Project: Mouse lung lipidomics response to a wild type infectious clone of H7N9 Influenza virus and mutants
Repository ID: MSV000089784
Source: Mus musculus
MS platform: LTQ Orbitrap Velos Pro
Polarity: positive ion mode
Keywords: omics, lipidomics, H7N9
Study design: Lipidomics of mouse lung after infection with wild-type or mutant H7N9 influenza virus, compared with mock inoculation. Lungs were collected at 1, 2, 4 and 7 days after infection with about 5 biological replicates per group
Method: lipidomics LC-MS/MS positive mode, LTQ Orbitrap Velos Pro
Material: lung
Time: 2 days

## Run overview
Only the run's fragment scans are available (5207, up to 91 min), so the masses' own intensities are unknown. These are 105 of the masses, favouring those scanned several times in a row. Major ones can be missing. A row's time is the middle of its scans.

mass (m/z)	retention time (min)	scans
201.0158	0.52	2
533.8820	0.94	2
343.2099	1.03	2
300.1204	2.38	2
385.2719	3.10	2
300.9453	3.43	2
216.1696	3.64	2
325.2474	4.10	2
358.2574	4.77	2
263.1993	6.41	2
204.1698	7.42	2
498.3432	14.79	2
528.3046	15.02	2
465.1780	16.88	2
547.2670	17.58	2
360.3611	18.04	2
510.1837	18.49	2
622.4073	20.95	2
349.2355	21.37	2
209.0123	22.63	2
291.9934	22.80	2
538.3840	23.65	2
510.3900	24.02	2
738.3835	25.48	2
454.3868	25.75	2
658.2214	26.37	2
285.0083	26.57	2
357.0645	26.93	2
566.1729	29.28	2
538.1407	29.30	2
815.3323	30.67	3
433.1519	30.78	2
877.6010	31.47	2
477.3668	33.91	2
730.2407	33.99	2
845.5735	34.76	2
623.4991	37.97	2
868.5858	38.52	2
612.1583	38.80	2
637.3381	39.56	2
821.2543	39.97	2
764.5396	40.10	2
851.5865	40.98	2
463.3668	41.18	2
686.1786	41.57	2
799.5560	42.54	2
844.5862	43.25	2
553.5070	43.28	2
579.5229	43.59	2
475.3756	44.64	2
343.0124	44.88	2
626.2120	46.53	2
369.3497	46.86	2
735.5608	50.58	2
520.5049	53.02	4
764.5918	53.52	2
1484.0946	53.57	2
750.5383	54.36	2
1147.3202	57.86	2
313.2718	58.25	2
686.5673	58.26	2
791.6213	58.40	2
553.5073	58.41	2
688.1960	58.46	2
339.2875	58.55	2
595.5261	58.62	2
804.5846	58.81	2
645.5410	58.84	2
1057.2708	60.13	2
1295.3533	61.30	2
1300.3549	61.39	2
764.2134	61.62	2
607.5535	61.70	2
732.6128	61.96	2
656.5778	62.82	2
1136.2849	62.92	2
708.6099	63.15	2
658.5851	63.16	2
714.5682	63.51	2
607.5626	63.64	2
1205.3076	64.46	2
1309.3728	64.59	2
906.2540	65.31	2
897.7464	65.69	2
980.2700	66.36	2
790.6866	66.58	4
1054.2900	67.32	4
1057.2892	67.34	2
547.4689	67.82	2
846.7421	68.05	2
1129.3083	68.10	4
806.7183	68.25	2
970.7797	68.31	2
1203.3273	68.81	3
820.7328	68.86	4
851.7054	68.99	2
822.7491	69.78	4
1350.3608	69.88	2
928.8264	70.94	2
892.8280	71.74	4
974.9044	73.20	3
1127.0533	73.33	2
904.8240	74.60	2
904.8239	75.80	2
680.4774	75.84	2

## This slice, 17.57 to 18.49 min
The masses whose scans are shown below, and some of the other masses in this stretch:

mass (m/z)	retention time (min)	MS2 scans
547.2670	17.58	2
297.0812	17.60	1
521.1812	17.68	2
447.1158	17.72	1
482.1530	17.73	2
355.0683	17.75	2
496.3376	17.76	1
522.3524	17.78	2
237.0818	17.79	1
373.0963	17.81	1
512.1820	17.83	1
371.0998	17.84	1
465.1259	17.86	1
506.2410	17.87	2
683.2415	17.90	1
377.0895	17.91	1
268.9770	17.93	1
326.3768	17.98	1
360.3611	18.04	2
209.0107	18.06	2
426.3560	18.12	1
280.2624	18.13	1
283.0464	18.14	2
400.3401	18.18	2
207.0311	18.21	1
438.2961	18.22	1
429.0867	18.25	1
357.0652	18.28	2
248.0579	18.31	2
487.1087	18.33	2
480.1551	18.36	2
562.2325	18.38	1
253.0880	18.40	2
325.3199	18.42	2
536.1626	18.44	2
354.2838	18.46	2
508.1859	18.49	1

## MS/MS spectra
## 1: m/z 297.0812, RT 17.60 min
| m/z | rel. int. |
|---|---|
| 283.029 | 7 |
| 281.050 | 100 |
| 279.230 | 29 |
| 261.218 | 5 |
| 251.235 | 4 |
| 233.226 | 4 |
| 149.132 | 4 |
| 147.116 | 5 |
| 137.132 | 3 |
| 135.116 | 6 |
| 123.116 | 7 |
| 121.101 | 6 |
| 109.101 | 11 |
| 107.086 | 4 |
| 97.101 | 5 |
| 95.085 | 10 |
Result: Likely siloxane background ion. A better scan would help confirm this.

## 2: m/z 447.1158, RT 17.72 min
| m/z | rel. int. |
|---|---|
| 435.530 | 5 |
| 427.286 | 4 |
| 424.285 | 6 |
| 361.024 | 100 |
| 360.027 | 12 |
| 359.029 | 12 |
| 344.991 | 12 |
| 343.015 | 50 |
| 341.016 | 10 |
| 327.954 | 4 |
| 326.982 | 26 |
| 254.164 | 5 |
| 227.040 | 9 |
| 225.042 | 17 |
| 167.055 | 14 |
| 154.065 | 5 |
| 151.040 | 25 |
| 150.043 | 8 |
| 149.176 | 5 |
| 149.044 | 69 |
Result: No confident formula. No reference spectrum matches.

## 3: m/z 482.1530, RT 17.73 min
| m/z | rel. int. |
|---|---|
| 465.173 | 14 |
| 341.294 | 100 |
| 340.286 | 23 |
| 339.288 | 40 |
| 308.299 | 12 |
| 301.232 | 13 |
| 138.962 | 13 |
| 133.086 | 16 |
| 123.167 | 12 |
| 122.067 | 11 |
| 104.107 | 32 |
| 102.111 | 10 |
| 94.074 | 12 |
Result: Fragments with one fitting formula: 133.086 C6H13O3+, 104.107 C5H14NO+. Often a marker: 133.086 (polyethylene glycol unit), 104.107 (choline); isomers are possible. No confident formula. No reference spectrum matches.

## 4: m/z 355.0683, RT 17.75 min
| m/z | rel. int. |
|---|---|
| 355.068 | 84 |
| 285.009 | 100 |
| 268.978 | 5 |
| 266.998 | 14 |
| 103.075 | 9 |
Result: Likely siloxane background ion.

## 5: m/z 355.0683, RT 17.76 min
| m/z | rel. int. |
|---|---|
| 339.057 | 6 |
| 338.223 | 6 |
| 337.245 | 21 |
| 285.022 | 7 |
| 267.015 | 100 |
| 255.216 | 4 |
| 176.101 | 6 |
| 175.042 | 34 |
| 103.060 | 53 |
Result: Likely siloxane background ion. A better scan would help confirm this.

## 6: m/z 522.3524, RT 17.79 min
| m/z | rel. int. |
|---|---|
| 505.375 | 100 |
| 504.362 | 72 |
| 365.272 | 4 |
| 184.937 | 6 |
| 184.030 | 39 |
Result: Ion formula probably C26H53NO7P+. Much of the strong signal is not assigned to this ion.

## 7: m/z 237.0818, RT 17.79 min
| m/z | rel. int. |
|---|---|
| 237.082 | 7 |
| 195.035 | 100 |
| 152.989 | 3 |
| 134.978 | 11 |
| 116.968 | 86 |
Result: Likely inorganic or metal-containing ion.

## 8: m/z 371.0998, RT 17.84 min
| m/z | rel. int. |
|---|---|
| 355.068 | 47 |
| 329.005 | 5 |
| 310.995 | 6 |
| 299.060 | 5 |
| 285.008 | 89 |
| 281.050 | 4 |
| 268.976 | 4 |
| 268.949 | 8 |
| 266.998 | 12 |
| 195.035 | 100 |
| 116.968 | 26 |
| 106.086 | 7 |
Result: Likely siloxane background ion.

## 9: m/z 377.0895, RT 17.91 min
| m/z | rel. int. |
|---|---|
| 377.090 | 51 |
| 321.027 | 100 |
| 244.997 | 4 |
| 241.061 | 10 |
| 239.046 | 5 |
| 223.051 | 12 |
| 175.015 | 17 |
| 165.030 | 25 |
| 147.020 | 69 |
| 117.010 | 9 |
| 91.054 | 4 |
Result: Likely metal adduct ion.

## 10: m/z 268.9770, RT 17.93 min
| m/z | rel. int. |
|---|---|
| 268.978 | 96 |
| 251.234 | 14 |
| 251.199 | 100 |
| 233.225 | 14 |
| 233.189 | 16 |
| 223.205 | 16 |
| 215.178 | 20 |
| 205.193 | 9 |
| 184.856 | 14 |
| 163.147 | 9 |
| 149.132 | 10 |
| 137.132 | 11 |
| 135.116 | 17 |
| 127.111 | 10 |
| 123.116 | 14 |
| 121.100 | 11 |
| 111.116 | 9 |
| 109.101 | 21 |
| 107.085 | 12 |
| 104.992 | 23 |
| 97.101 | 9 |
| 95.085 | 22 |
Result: No confident formula. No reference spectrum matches.

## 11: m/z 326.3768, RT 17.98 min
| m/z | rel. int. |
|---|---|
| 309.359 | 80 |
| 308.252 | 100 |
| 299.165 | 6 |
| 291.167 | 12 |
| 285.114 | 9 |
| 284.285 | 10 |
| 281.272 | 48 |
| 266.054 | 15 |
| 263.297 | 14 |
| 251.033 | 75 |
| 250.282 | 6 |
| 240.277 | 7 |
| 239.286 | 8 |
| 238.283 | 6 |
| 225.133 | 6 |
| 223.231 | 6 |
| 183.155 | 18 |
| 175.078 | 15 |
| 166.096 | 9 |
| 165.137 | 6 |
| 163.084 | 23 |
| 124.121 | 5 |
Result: No confident formula. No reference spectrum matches.

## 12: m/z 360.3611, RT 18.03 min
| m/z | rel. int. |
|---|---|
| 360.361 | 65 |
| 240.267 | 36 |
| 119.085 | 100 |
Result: Tentatively (4-ethylphenyl)methyl-dimethyl-tetradecylazanium, CCCCCCCCCCCCCC[N+](C)(C)Cc1ccc(CC)cc1 or a related isomer (C25H46N, [M]+). Class: Benzene and substituted derivatives.
Peak formulas, by exact mass: 119.085 C9H11+ | 240.267 C16H34N+ (C9H12 lost) | 360.361 precursor
Possible structures for C25H46N [M]+ (probability): (4-ethylphenyl)methyl-dimethyl-tetradecylazanium, CCCCCCCCCCCCCC[N+](C)(C)Cc1ccc(CC)cc1: 0.37 | something else: 0.63

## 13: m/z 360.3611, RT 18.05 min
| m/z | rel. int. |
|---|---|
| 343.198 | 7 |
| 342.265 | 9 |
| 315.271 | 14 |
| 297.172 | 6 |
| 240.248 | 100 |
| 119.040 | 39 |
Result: Ion formula C25H46N+; adduct and structure open. A better scan would help confirm this. Much of the strong signal is not assigned to this ion.

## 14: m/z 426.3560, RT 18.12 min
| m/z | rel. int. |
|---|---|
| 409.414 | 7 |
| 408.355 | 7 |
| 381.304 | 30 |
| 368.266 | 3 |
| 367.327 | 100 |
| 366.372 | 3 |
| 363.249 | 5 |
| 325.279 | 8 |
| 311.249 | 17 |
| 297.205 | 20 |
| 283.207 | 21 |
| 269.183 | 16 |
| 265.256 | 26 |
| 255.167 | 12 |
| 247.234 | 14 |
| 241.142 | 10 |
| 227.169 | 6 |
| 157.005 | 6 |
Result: Ion formula probably C25H48NO4+. A better scan would help confirm this. Much of the strong signal is not assigned to this ion.

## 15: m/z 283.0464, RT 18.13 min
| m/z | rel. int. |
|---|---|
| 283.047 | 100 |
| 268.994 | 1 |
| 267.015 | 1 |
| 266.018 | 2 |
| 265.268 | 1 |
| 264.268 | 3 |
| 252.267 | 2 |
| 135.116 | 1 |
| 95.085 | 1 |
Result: Fragments with one fitting formula: 95.085 C7H11+. No confident formula. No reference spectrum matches.

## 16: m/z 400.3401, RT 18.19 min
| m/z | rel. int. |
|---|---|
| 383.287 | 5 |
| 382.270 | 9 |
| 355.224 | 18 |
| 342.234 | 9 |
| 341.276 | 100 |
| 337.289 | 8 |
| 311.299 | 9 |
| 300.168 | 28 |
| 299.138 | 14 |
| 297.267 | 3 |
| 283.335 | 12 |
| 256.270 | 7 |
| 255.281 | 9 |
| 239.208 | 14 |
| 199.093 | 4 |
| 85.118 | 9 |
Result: Ion formula probably C23H46NO4+. Much of the strong signal is not assigned to this ion.

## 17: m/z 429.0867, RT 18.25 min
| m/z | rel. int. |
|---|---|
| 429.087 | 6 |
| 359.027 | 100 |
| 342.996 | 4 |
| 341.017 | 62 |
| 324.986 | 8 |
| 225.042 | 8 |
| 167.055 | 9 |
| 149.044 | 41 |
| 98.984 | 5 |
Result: Likely siloxane background ion.

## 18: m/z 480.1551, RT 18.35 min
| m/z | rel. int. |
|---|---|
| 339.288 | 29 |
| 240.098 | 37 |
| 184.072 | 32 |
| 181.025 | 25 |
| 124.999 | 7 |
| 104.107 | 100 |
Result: Fragments with one fitting formula: 104.107 C5H14NO+. Often a marker: 104.107 (choline); isomers are possible. Candidate ion formulas, none certain: C26H27NO6P+, score 0.10. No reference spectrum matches.

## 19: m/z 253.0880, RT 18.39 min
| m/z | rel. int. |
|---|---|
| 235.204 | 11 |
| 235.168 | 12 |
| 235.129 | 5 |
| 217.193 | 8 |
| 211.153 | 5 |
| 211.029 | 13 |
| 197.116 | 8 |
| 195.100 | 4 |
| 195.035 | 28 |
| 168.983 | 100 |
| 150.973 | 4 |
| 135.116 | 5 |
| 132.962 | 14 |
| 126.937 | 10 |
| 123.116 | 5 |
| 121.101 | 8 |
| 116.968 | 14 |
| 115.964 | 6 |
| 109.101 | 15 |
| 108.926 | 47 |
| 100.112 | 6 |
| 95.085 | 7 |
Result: Fragments with one fitting formula: 123.116 C9H15+, 121.101 C9H13+, 109.101 C8H13+, 95.085 C7H11+. No confident formula. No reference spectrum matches.

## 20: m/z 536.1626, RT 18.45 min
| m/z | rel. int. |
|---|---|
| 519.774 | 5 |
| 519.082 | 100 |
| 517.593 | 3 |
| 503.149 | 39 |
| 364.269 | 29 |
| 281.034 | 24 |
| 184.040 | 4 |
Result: Likely siloxane background ion. A better scan would help confirm this.

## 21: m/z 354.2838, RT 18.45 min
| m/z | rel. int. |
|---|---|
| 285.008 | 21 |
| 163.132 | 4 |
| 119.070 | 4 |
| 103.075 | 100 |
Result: Ion formula probably C17H40NO6+. Class: Organooxygen compounds.
Peak formulas, by exact mass: 103.075 C5H11O2+ | 119.070 C5H11O3+ | 163.132 C8H19O3+ (C9H21NO3 lost)
Possible structures for C17H36O6 [M+NH4]+ (probability): CCCCOCCOCCOCOCCOCCOCCCC: 0.31 | something else: 0.69

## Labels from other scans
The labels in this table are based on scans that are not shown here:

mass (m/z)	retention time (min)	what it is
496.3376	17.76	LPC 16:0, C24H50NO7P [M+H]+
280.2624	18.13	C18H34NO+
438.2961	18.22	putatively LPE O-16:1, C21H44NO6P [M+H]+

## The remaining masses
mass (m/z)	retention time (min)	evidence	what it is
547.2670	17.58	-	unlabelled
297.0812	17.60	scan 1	probably a siloxane background ion
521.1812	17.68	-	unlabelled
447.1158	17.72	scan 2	unlabelled
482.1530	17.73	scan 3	unlabelled
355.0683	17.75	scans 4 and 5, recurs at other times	probably a siloxane background ion (perhaps background, or a peak's tail)
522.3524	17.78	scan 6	tentatively C26H53NO7P+ (the spectrum may be mixed)
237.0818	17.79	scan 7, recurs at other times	probably an inorganic or metal-containing ion (perhaps background, or a peak's tail)
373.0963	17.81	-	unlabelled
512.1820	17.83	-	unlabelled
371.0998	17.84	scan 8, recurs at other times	probably a siloxane background ion (perhaps background, or a peak's tail)
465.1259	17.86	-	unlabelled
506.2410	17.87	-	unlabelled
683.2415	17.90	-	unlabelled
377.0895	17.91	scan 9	probably a metal adduct ion
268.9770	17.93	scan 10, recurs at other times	unlabelled (perhaps background, or a peak's tail)
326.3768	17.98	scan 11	unlabelled
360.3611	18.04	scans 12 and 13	tentatively (4-ethylphenyl)methyl-dimethyl-tetradecylazanium or an isomer, C25H46N [M]+, usually a lab contaminant
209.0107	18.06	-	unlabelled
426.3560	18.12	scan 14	tentatively C25H48NO4+ (the spectrum may be mixed)
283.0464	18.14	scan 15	unlabelled
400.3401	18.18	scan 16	tentatively C23H46NO4+ (the spectrum may be mixed)
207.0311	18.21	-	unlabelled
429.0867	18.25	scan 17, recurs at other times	probably a siloxane background ion (perhaps background, or a peak's tail)
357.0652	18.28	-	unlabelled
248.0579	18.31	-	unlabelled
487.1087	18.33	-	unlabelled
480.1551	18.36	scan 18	unlabelled
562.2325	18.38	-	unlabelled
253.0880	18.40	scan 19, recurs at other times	unlabelled (perhaps background, or a peak's tail)
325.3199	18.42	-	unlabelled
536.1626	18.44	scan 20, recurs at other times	probably a siloxane background ion (perhaps background, or a peak's tail)
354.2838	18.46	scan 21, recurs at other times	tentatively C17H40NO6+ (perhaps background, or a peak's tail)
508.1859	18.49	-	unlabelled